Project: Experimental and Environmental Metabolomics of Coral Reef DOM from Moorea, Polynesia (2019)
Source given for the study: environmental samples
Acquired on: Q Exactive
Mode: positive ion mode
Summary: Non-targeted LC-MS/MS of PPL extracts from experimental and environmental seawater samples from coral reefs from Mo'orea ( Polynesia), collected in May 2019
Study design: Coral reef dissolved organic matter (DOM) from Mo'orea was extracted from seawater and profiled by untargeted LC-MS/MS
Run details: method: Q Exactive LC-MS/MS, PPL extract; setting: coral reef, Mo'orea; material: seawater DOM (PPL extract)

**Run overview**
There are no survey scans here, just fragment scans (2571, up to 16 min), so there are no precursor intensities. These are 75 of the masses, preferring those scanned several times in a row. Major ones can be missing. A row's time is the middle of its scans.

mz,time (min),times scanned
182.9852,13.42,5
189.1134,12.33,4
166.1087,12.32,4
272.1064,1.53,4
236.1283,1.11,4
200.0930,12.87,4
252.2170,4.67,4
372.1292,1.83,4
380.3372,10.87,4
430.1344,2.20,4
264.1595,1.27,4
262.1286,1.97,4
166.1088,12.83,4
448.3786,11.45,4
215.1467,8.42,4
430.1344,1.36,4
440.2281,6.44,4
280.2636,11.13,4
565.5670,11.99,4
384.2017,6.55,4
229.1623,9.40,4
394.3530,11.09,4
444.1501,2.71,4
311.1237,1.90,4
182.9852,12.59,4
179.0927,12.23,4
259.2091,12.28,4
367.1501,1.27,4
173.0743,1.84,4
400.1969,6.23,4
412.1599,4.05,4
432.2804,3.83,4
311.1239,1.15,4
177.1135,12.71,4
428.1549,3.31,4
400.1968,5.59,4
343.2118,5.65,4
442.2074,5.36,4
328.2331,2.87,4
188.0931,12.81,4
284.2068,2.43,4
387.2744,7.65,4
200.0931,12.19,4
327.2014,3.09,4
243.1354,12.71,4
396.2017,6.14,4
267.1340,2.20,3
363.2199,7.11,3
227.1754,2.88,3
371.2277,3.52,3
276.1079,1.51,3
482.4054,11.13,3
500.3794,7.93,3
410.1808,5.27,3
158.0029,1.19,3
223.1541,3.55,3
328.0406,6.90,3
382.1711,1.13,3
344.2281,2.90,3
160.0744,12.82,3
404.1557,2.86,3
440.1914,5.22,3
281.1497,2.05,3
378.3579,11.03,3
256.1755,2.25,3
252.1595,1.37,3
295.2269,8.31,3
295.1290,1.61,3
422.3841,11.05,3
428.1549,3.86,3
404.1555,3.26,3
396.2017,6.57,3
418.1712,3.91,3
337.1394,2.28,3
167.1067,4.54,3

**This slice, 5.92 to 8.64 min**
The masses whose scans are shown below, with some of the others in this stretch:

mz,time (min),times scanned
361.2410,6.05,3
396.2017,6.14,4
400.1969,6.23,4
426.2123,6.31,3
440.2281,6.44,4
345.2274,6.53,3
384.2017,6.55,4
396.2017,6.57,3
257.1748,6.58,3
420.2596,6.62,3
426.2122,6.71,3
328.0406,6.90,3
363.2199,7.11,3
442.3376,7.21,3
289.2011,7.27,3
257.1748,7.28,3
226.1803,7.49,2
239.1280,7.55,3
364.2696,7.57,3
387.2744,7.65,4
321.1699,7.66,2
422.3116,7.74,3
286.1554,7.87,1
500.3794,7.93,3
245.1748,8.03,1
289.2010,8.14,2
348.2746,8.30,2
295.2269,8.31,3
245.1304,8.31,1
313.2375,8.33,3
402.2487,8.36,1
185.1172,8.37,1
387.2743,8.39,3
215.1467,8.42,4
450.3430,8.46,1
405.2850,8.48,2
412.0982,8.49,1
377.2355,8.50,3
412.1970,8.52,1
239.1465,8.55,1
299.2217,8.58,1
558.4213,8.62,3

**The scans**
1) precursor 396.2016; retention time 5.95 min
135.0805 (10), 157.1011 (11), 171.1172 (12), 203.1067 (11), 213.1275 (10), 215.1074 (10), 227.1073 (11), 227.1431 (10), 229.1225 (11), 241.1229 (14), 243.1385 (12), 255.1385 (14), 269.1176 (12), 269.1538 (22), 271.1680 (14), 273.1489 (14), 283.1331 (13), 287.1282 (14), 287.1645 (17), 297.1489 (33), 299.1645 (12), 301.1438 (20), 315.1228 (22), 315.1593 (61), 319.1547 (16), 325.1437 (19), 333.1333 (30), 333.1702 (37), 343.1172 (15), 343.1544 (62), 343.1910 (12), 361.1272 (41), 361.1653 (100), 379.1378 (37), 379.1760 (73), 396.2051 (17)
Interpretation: Likely formula C20H26O7 ([M+NH4]+, ion C20H30NO7+). Confidence 0.97.
Peak assignments:
135.0805 C9H11O+
157.1011 C12H13+
171.1172 C13H15+
203.1067 C13H15O2+
213.1275 C15H17O+
215.1074 C14H15O2+
227.1431 C16H19O+
229.1225 C15H17O2+
243.1385 C16H19O2+
255.1385 C17H19O2+
269.1176 C17H17O3+
269.1538 C18H21O2+
273.1489 C17H21O3+
283.1331 C18H19O3+
287.1282 C17H19O4+
287.1645 C18H23O3+
297.1489 C19H21O3+
299.1645 C19H23O3+
301.1438 C18H21O4+
315.1228 C18H19O5+
315.1593 C19H23O4+
319.1547 C18H23O5+ loss of C2H7NO2
325.1437 C20H21O4+
333.1333 C18H21O6+
333.1702 C19H25O5+ loss of CH5NO2
343.1544 C20H23O5+ loss of 2 H2O + NH3
361.1653 C20H25O6+ loss of H2O + NH3
379.1760 C20H27O7+ loss of NH3
396.2051 C20H30NO7+ (precursor)

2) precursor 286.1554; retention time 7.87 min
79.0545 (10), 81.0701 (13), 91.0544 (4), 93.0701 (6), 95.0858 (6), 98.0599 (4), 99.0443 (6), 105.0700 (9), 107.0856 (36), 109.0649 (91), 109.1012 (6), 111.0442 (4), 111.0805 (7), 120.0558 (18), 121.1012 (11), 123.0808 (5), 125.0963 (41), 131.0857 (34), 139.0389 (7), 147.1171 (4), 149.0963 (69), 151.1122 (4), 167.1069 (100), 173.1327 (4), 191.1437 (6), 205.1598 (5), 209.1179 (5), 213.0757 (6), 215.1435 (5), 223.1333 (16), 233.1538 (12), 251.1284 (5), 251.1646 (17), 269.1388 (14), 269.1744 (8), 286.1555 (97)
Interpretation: Small ions: 167.1069 C10H15O2+, 149.0963 C10H13O+, 131.0857 C10H11+, 125.0963 C8H13O+, 121.1012 C9H13+, 120.0558 C6H6N3+, 111.0805 C7H11O+, 109.1012 C8H13+, 109.0649 C7H9O+, 107.0856 C8H11+, 105.0700 C8H9+, 99.0443 C5H7O2+, 95.0858 C7H11+, 93.0701 C7H9+, 81.0701 C6H9+, 79.0545 C6H7+. Tentative formulas, best first: C16H20N3O2+, score 0.45.

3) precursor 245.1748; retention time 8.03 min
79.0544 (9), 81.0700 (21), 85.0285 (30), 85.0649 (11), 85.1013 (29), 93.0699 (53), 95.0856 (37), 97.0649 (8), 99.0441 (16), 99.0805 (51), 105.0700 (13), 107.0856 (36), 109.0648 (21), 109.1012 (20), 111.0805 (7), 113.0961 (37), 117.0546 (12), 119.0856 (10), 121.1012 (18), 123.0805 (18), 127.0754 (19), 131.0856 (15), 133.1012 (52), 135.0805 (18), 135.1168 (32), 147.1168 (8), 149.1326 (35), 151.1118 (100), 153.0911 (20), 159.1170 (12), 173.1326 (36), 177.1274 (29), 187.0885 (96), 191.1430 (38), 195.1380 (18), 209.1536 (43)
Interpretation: Likely formula C13H24O4 ([M+H]+, ion C13H25O4+). Confidence 0.89.
Peak assignments:
79.0544 C6H7+
81.0700 C6H9+
85.0285 C4H5O2+
85.0649 C5H9O+
85.1013 C6H13+
93.0699 C7H9+
95.0856 C7H11+
97.0649 C6H9O+
99.0441 C5H7O2+
99.0805 C6H11O+
105.0700 C8H9+
107.0856 C8H11+
109.0648 C7H9O+
109.1012 C8H13+
111.0805 C7H11O+
113.0961 C7H13O+
117.0546 C5H9O3+
119.0856 C9H11+
121.1012 C9H13+
123.0805 C8H11O+
127.0754 C7H11O2+
131.0856 C10H11+
133.1012 C10H13+
135.1168 C10H15+
147.1168 C11H15+
149.1326 C11H17+
151.1118 C10H15O+
159.1170 C12H15+
173.1326 C13H17+
177.1274 C12H17O+
191.1430 C13H19O+ loss of 3 H2O
195.1380 C12H19O2+
209.1536 C13H21O2+ loss of 2 H2O

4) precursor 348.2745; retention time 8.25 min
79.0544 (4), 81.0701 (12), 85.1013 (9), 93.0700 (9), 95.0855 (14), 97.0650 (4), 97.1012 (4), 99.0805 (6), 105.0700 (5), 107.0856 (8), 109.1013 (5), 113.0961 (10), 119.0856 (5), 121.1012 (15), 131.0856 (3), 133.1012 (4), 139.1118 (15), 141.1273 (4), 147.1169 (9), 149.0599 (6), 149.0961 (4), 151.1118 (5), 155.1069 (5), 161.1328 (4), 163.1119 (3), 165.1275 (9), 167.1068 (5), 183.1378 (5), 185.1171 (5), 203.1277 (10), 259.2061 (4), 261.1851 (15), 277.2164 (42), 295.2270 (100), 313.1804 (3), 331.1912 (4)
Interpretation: Tentatively the lipid FA 18:1;O3 (C18H34O5, [M+NH4]+). Confidence 0.57.
Peak assignments:
79.0544 C6H7+
81.0701 C6H9+
85.1013 C6H13+
93.0700 C7H9+
95.0855 C7H11+
99.0805 C6H11O+
105.0700 C8H9+
107.0856 C8H11+
109.1013 C8H13+
113.0961 C7H13O+
119.0856 C9H11+
121.1012 C9H13+
133.1012 C10H13+
139.1118 C9H15O+
147.1169 C11H15+
149.0599 C9H9O2+
149.0961 C10H13O+
151.1118 C10H15O+
155.1069 C9H15O2+
165.1275 C11H17O+
167.1068 C10H15O2+
183.1378 C11H19O2+
185.1171 C10H17O3+
203.1277 C10H19O4+
259.2061 C18H27O+
277.2164 C18H29O2+
295.2270 C18H31O3+ loss of 2 H2O + NH3

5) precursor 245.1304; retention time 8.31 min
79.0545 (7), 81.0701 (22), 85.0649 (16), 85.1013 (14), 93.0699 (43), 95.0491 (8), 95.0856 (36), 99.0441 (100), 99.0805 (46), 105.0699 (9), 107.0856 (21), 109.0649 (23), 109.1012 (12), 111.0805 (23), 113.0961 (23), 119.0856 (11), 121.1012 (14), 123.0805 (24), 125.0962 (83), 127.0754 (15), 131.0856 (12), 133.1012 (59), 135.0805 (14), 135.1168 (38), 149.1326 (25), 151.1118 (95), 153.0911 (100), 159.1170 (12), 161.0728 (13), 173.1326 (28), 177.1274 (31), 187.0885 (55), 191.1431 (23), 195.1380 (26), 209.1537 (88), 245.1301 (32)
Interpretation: Tentative composition C14H22KO+. This ion alone may not settle the call. Confidence 0.80.
Peak assignments:
79.0545 C6H7+
81.0701 C6H9+
85.0649 C5H9O+
85.1013 C6H13+
93.0699 C7H9+
95.0491 C6H7O+
95.0856 C7H11+
99.0805 C6H11O+
105.0699 C8H9+
107.0856 C8H11+
109.0649 C7H9O+
109.1012 C8H13+
111.0805 C7H11O+
113.0961 C7H13O+
119.0856 C9H11+
121.1012 C9H13+
123.0805 C8H11O+
125.0962 C8H13O+
131.0856 C10H11+
133.1012 C10H13+
135.0805 C9H11O+
135.1168 C10H15+
149.1326 C11H17+ loss of C3H5KO
151.1118 C10H15O+ loss of C4H7K
159.1170 C12H15+
161.0728 C9H14K+ loss of C5H8O
173.1326 C13H17+
177.1274 C12H17O+ loss of C2H5K
187.0885 C11H16K+ loss of C3H6O
191.1431 C13H19O+ loss of CH3K
245.1301 C14H22KO+ (precursor)

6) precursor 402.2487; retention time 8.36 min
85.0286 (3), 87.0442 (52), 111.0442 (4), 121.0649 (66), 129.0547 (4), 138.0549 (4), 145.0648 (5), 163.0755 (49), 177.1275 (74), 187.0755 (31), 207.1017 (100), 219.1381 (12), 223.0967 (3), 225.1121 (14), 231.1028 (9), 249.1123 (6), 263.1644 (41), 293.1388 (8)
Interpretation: Likely formula C20H32O7 ([M+NH4]+, ion C20H36NO7+). Confidence 0.76.
Peak assignments:
87.0442 C4H7O2+
111.0442 C6H7O2+
121.0649 C8H9O+
145.0648 C10H9O+
163.0755 C10H11O2+
177.1275 C12H17O+
187.0755 C12H11O2+
207.1017 C12H15O3+
219.1381 C14H19O2+
225.1121 C12H17O4+

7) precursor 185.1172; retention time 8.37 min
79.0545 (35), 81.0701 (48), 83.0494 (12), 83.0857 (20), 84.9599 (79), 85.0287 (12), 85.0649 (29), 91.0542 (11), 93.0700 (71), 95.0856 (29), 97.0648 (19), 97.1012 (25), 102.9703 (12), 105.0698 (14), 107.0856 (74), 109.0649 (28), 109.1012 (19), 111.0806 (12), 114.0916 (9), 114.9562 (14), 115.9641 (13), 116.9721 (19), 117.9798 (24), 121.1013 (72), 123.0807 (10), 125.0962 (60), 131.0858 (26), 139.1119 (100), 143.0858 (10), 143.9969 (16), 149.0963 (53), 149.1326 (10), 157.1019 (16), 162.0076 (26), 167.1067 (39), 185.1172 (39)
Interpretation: Likely formula C10H16O3 ([M+H]+, ion C10H17O3+). Confidence 0.74.
Peak assignments:
79.0545 C6H7+
81.0701 C6H9+
83.0494 C5H7O+
83.0857 C6H11+
85.0287 C4H5O2+
85.0649 C5H9O+
91.0542 C7H7+
93.0700 C7H9+ loss of C3H8O3
95.0856 C7H11+ loss of C3H6O3
97.0648 C6H9O+ loss of C4H8O2
97.1012 C7H13+ loss of C3H4O3
105.0698 C8H9+
107.0856 C8H11+ loss of C2H6O3
109.0649 C7H9O+ loss of C3H8O2
109.1012 C8H13+ loss of C2H4O3
111.0806 C7H11O+ loss of C3H6O2
121.1013 C9H13+ loss of CH2O2 + H2O
123.0807 C8H11O+ loss of C2H6O2
125.0962 C8H13O+ loss of C2H4O2
131.0858 C10H11+ loss of 3 H2O
139.1119 C9H15O+ loss of CH2O2
149.0963 C10H13O+ loss of 2 H2O
167.1067 C10H15O2+ loss of H2O
185.1172 C10H17O3+ (precursor)

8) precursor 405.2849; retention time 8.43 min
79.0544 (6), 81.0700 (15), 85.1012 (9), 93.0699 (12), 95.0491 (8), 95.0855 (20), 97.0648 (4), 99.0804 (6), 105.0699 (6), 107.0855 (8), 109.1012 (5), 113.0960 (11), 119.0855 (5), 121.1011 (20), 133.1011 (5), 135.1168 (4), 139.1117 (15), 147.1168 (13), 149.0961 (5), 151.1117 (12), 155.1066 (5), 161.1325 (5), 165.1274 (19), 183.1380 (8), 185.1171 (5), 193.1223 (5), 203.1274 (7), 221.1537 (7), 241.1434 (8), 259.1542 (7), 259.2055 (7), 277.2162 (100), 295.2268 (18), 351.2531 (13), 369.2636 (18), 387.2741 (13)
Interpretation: Tentatively the lipid MG 18:1;O3 (C21H40O7, [M+H]+). Confidence 0.54.
Peak assignments:
79.0544 C6H7+
81.0700 C6H9+
85.1012 C6H13+
93.0699 C7H9+
95.0491 C6H7O+
95.0855 C7H11+
97.0648 C6H9O+
99.0804 C6H11O+
105.0699 C8H9+
107.0855 C8H11+
109.1012 C8H13+
113.0960 C7H13O+
119.0855 C9H11+
121.1011 C9H13+
133.1011 C10H13+
135.1168 C10H15+
139.1117 C9H15O+
147.1168 C11H15+
149.0961 C10H13O+
151.1117 C10H15O+
155.1066 C9H15O2+
161.1325 C12H17+
165.1274 C11H17O+
183.1380 C11H19O2+
185.1171 C10H17O3+
193.1223 C12H17O2+
203.1274 C10H19O4+
221.1537 C14H21O2+
259.1542 C13H23O5+
259.2055 C18H27O+
277.2162 C18H29O2+
295.2268 C18H31O3+
351.2531 C21H35O4+ loss of 3 H2O
369.2636 C21H37O5+ loss of 2 H2O
387.2741 C21H39O6+ loss of H2O

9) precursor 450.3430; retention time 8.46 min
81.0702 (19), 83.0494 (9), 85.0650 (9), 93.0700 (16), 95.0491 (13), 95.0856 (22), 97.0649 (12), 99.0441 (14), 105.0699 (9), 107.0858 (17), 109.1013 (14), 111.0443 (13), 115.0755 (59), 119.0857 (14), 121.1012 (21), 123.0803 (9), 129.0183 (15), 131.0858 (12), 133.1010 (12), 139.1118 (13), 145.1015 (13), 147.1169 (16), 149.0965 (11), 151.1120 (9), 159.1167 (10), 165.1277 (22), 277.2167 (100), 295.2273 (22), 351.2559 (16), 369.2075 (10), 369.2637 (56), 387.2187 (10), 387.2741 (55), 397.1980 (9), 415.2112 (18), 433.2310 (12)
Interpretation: Small ions: 165.1277 C11H17O+, 159.1167 C12H15+, 151.1120 C10H15O+, 149.0965 C10H13O+, 147.1169 C11H15+, 145.1015 C11H13+, 139.1118 C9H15O+, 133.1010 C10H13+, 131.0858 C10H11+, 129.0183 C5H5O4+, 123.0803 C8H11O+, 121.1012 C9H13+, 119.0857 C9H11+, 115.0755 C6H11O2+, 111.0443 C6H7O2+, 109.1013 C8H13+, 107.0858 C8H11+, 105.0699 C8H9+, 99.0441 C5H7O2+, 97.0649 C6H9O+, 95.0856 C7H11+, 95.0491 C6H7O+, 93.0700 C7H9+, 85.0650 C5H9O+, 83.0494 C5H7O+, 81.0702 C6H9+. Tentative formulas, best first: C23H48NO7+, score 0.36.

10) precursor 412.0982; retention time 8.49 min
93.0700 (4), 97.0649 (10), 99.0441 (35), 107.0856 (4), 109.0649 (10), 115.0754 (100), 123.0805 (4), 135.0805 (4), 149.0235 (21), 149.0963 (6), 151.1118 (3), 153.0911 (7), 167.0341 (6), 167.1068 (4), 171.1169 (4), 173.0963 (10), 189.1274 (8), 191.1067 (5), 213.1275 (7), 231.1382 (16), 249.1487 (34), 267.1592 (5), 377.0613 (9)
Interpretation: Small ions: 153.0911 C9H13O2+, 149.0963 C10H13O+, 115.0754 C6H11O2+, 109.0649 C7H9O+, 99.0441 C5H7O2+, 97.0649 C6H9O+. Tentative formulas, best first: C19H23ClNO5S+, score 0.20.

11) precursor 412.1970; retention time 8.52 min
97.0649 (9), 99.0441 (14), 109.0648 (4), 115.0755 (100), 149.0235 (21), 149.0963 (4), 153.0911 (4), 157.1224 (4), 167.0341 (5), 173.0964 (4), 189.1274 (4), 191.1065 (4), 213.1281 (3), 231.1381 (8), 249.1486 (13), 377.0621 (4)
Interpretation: Likely formula C20H26O8 ([M+NH4]+, ion C20H30NO8+). Confidence 0.85.
Peak assignments:
97.0649 C6H9O+
99.0441 C5H7O2+
109.0648 C7H9O+
115.0755 C6H11O2+
149.0235 C8H5O3+
157.1224 C9H17O2+
167.0341 C8H7O4+
173.0964 C12H13O+
231.1381 C15H19O2+
249.1486 C15H21O3+

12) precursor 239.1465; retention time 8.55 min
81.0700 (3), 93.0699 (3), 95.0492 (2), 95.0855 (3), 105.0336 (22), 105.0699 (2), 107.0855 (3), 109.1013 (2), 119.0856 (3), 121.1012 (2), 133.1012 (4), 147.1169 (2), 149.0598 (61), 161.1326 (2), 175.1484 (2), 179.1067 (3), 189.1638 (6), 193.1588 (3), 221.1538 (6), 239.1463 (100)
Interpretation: Small ions: 133.1012 C10H13+, 119.0856 C9H11+, 107.0855 C8H11+, 95.0855 C7H11+.

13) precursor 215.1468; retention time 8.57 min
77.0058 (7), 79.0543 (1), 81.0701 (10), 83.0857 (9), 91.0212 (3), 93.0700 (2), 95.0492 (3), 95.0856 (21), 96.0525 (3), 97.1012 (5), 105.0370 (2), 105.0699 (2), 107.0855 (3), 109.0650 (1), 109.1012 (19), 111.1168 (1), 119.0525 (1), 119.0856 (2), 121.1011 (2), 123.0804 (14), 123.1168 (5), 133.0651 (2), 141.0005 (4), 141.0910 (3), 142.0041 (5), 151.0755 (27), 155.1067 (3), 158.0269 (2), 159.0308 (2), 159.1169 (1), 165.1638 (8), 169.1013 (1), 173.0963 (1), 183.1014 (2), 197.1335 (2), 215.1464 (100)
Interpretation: Likely formula C12H22OS ([M+H]+, ion C12H23OS+). Confidence 0.87.
Peak assignments:
77.0058 C2H5OS+
79.0543 C6H7+
81.0701 C6H9+
83.0857 C6H11+
91.0212 C3H7OS+
93.0700 C7H9+
95.0492 C6H7O+
95.0856 C7H11+
97.1012 C7H13+
105.0370 C4H9OS+
105.0699 C8H9+
107.0855 C8H11+
109.0650 C7H9O+
109.1012 C8H13+
111.1168 C8H15+
119.0525 C5H11OS+ loss of C7H12
119.0856 C9H11+
121.1011 C9H13+
123.0804 C8H11O+
123.1168 C9H15+ loss of C3H8OS
165.1638 C12H21+ loss of H2OS
215.1464 C12H23OS+ (precursor)

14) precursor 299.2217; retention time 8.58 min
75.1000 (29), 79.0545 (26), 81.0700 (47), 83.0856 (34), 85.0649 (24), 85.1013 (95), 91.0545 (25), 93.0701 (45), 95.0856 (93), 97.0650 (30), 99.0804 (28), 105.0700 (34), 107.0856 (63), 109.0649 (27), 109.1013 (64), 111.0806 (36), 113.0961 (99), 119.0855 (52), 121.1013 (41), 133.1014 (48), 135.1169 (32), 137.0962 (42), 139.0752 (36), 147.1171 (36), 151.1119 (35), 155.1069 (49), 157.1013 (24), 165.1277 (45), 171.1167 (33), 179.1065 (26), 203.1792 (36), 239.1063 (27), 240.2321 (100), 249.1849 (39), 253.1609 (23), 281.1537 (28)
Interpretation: Likely formula C17H30O4 ([M+H]+, ion C17H31O4+). Confidence 0.92.
Peak assignments:
79.0545 C6H7+
81.0700 C6H9+
83.0856 C6H11+
85.0649 C5H9O+
85.1013 C6H13+
91.0545 C7H7+
93.0701 C7H9+
95.0856 C7H11+
97.0650 C6H9O+
99.0804 C6H11O+
105.0700 C8H9+
107.0856 C8H11+
109.0649 C7H9O+
109.1013 C8H13+
111.0806 C7H11O+
113.0961 C7H13O+
119.0855 C9H11+
121.1013 C9H13+
133.1014 C10H13+
135.1169 C10H15+
137.0962 C9H13O+
139.0752 C8H11O2+
147.1171 C11H15+
151.1119 C10H15O+
155.1069 C9H15O2+
157.1013 C12H13+
165.1277 C11H17O+
203.1792 C15H23+
249.1849 C16H25O2+

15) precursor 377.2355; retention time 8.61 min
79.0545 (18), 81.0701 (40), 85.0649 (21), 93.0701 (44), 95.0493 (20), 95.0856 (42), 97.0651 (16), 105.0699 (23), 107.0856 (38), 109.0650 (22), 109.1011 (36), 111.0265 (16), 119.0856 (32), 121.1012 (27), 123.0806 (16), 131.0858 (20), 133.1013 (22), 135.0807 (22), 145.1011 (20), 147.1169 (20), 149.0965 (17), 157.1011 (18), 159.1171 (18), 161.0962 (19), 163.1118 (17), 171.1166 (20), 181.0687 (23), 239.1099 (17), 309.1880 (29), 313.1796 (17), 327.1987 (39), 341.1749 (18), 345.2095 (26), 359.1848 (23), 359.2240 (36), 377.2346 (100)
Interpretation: Tentative composition C19H37O5S+. The call may need more than this one scan. Confidence 0.52.
Peak assignments:
79.0545 C6H7+
81.0701 C6H9+
85.0649 C5H9O+
93.0701 C7H9+
95.0493 C6H7O+
95.0856 C7H11+
97.0651 C6H9O+
105.0699 C8H9+
107.0856 C8H11+
109.0650 C7H9O+
109.1011 C8H13+
111.0265 C6H7S+
119.0856 C9H11+
121.1012 C9H13+
123.0806 C8H11O+
131.0858 C10H11+
133.1013 C10H13+
135.0807 C9H11O+
145.1011 C11H13+
147.1169 C11H15+
149.0965 C10H13O+
157.1011 C12H13+
159.1171 C12H15+
161.0962 C11H13O+
163.1118 C11H15O+
171.1166 C13H15+
181.0687 C10H13OS+
309.1880 C18H29O2S+
327.1987 C18H31O3S+
345.2095 C18H33O4S+ loss of CH4O
377.2346 C19H37O5S+ (precursor)

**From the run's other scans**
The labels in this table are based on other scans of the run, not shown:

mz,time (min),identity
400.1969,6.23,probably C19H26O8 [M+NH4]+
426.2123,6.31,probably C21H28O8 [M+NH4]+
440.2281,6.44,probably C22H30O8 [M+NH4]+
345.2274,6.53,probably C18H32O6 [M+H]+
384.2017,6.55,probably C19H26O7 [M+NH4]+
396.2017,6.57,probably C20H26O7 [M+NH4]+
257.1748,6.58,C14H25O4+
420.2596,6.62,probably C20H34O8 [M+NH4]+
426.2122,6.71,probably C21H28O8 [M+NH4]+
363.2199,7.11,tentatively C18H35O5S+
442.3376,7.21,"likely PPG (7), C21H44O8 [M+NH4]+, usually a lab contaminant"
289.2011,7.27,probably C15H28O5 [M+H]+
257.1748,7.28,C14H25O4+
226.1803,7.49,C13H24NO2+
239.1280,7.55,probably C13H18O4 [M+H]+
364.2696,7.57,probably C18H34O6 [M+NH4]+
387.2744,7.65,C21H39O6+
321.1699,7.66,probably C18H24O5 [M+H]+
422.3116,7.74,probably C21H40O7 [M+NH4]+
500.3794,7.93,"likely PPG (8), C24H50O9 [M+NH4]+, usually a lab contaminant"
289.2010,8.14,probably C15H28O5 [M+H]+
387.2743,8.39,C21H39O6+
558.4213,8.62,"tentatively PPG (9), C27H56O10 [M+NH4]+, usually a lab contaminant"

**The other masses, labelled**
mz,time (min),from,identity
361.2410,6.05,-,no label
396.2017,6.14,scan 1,probably C20H26O7 [M+NH4]+
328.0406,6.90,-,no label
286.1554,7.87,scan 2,no label
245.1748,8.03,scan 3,probably C13H24O4 [M+H]+
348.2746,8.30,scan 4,"tentatively FA 18:1;O3, C18H34O5 [M+NH4]+"
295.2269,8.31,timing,probably [M+H-2H2O]+ of the molecule that gives 348.2746 (tentatively FA 18:1;O3)
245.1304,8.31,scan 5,tentatively C14H22KO+
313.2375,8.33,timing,probably [M+H-H2O]+ of the molecule that gives 348.2746 (tentatively FA 18:1;O3)
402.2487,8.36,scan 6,probably C20H32O7 [M+NH4]+
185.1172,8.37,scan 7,probably C10H16O3 [M+H]+
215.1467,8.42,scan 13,probably C12H22OS [M+H]+
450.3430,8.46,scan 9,no label
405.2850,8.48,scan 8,"tentatively MG 18:1;O3, C21H40O7 [M+H]+"
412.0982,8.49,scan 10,no label
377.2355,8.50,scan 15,tentatively C19H37O5S+
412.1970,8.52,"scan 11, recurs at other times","probably C20H26O8 [M+NH4]+ (perhaps background, or a peak's tail)"
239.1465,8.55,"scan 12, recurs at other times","no label (perhaps background, or a peak's tail)"
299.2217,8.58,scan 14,probably C17H30O4 [M+H]+

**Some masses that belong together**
- At 8.30 min, 3 masses probably come from one molecule, tentatively FA 18:1;O3 (C18H34O5): 348.2746 [M+NH4]+, 313.2375 [M+H-H2O]+ and 295.2269 [M+H-2H2O]+.